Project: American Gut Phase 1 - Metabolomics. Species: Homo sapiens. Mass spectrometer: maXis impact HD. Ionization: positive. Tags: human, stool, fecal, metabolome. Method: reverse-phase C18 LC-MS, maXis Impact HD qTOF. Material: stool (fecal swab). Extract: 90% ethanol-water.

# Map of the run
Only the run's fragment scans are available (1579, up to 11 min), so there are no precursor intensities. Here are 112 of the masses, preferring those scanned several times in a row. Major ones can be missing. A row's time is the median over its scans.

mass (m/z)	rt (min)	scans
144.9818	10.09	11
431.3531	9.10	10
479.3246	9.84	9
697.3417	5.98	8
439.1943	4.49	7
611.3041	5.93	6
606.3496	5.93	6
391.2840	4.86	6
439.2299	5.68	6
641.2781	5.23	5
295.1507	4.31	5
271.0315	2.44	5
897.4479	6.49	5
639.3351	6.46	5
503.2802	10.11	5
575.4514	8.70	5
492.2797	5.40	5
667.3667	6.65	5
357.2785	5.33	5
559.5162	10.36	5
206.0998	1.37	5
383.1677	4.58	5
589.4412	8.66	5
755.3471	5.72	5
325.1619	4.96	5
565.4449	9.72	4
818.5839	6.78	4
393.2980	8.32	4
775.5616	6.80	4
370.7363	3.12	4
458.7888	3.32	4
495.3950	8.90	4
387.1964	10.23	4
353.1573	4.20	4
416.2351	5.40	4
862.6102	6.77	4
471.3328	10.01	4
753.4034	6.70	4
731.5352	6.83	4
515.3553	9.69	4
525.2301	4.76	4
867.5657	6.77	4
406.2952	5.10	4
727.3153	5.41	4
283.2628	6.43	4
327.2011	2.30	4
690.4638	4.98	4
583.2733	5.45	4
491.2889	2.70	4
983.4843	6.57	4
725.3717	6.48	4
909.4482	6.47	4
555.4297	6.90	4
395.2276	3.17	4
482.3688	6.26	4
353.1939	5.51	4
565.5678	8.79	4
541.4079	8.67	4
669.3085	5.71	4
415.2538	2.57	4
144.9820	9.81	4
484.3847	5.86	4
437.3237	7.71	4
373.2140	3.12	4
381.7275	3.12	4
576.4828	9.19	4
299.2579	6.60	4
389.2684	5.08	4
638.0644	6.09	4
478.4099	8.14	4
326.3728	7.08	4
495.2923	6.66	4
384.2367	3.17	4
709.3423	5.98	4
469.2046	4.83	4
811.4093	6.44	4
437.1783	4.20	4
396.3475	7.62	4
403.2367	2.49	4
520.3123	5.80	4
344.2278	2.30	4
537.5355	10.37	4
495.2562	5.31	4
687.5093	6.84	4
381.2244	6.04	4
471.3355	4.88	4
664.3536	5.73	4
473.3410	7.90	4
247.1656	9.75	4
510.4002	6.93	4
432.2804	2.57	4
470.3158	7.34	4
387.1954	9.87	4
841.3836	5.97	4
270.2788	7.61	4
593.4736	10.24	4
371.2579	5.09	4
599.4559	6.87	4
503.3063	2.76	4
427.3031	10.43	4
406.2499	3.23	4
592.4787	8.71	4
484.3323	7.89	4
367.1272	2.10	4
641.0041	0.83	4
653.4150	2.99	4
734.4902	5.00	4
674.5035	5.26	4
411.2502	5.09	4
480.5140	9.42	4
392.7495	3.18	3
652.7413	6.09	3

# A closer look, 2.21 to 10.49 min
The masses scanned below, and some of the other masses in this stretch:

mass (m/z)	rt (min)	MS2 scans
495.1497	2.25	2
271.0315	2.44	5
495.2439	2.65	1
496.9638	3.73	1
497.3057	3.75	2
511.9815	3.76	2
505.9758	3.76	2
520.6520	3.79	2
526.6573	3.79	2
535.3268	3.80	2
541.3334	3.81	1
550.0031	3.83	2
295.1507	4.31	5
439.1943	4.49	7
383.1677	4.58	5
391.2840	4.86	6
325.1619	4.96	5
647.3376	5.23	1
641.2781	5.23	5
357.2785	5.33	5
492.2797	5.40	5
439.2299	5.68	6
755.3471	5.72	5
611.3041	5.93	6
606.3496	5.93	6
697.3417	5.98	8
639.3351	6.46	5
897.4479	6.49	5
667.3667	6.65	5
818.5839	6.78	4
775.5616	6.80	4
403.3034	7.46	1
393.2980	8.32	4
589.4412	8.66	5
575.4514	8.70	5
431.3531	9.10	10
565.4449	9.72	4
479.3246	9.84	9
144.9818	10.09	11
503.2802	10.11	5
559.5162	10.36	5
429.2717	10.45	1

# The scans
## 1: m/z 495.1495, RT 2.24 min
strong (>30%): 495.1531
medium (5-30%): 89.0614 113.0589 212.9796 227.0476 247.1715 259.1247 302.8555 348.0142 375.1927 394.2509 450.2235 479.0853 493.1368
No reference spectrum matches. No formula scored well.

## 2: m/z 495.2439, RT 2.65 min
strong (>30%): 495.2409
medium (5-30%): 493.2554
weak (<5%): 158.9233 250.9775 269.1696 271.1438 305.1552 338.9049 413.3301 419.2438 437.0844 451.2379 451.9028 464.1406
Tentative composition C20H40NaO12+. A better scan would help confirm this.

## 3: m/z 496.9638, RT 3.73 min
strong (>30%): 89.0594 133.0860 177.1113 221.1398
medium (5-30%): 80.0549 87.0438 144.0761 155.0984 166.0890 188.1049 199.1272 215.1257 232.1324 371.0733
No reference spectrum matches. No formula scored well. Small ions: 144.0761 C5H10N3O2+, 89.0594 C4H9O2+, 87.0438 C4H7O2+.

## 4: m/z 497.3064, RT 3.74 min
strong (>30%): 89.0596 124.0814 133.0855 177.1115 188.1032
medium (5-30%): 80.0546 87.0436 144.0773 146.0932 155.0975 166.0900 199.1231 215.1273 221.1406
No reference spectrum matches. No formula scored well. Small ions: 89.0596 C4H9O2+, 87.0436 C4H7O2+.

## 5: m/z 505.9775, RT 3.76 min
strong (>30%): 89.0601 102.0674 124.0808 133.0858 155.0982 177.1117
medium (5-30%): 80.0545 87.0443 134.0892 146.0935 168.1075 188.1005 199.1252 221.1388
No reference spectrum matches. No formula scored well. Small ions: 89.0601 C4H9O2+, 87.0443 C4H7O2+.

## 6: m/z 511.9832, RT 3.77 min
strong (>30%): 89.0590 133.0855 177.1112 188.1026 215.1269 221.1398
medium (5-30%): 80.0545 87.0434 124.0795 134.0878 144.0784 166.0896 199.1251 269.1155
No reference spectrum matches. No formula scored well. Small ions: 89.0590 C4H9O2+, 87.0434 C4H7O2+.

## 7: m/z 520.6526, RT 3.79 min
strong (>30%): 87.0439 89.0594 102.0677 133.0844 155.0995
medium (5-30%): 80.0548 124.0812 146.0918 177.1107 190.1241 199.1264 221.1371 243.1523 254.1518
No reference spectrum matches. No formula scored well. Small ions: 146.0918 C5H12N3O2+, 89.0594 C4H9O2+, 87.0439 C4H7O2+.

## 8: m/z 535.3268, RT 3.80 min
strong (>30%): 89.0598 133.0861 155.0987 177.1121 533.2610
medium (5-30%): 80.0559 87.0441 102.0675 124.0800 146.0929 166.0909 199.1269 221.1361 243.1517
Tentative composition C30H47O8+. A better scan would help confirm this. Confidence 0.73.
Peak formulas, by exact mass: 87.0441 = C4H7O2+

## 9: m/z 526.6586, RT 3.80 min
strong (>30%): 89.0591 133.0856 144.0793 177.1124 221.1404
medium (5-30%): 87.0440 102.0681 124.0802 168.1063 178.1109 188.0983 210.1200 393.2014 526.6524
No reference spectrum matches. No formula scored well. Small ions: 89.0591 C4H9O2+, 87.0440 C4H7O2+.

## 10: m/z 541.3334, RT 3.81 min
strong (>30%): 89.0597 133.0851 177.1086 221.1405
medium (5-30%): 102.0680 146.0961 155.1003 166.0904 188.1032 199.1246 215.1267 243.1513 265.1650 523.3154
Tentative composition C27H50NaO9+. This spectrum alone may not be enough to confirm it.

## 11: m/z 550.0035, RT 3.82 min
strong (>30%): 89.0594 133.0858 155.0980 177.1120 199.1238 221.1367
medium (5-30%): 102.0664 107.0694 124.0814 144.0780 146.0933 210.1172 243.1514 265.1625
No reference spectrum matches. No formula scored well. Small ions: 107.0694 C4H11O3+, 89.0594 C4H9O2+.

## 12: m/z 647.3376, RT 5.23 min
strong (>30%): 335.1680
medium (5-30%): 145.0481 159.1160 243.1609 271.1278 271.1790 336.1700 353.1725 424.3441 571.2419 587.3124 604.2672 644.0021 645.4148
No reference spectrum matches. No formula scored well. Small ions: 159.1160 C12H15+.

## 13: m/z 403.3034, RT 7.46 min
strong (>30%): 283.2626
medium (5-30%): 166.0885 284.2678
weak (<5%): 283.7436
[M+H]+ of C22H42O6; probably 2-[2-(2-hexadecanoyloxyethoxy)ethoxy]acetic acid, CCCCCCCCCCCCCCCC(=O)OCCOCCOCC(=O)O or a near isomer. Confidence 0.70.
Peak formulas, by exact mass: 283.2626 = C18H35O2+

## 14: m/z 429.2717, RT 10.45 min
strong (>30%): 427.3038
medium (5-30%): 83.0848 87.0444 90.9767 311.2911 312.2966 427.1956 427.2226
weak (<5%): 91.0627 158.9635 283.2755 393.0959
Tentative composition C20H37N4O6+. This spectrum alone may not be enough to confirm it. Much of the strong signal is not assigned to this ion.

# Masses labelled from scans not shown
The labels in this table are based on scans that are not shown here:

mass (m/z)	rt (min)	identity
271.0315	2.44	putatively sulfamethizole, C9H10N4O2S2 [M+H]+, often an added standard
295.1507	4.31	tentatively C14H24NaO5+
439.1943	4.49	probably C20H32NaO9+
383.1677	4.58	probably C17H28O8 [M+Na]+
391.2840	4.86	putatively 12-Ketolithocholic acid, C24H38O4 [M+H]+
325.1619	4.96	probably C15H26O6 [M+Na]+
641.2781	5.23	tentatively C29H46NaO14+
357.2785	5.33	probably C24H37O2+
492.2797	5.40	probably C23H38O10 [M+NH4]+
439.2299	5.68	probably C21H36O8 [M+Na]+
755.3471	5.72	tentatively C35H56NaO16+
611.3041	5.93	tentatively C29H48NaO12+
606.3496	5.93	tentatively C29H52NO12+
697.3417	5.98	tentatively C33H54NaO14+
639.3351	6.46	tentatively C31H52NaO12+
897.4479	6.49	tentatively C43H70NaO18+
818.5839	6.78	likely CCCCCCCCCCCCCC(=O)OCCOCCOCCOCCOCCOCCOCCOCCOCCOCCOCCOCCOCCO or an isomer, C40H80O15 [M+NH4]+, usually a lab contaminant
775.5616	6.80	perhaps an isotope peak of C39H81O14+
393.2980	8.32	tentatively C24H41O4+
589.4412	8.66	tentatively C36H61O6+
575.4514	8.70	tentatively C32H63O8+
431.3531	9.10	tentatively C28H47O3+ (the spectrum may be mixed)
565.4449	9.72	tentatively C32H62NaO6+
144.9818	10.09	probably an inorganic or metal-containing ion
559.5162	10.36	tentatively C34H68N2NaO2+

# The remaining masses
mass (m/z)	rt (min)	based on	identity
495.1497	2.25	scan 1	not assigned
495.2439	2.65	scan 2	tentatively C20H40NaO12+
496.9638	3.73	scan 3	not assigned
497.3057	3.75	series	likely a PEG-type polymer or detergent, in a series 44.026 Da apart in neutral mass
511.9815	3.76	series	likely a PEG-type polymer or detergent, in a series 44.026 Da apart in neutral mass
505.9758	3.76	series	likely a PEG-type polymer or detergent, in a series 44.026 Da apart in neutral mass
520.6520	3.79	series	likely a PEG-type polymer or detergent, in a series 44.026 Da apart in neutral mass
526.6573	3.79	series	likely a PEG-type polymer or detergent, in a series 44.026 Da apart in neutral mass
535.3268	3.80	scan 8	tentatively C30H47O8+, in a PEG-type series, so probably a contaminant
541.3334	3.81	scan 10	tentatively C27H50NaO9+, in a PEG-type series, so probably a contaminant
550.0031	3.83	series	likely a PEG-type polymer or detergent, in a series 44.026 Da apart in neutral mass
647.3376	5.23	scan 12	not assigned
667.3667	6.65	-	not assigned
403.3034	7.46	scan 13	likely 2-[2-(2-hexadecanoyloxyethoxy)ethoxy]acetic acid or an isomer, C22H42O6 [M+H]+, usually a lab contaminant
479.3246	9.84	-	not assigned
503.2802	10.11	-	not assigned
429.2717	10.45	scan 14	tentatively C20H37N4O6+ (the spectrum may be mixed)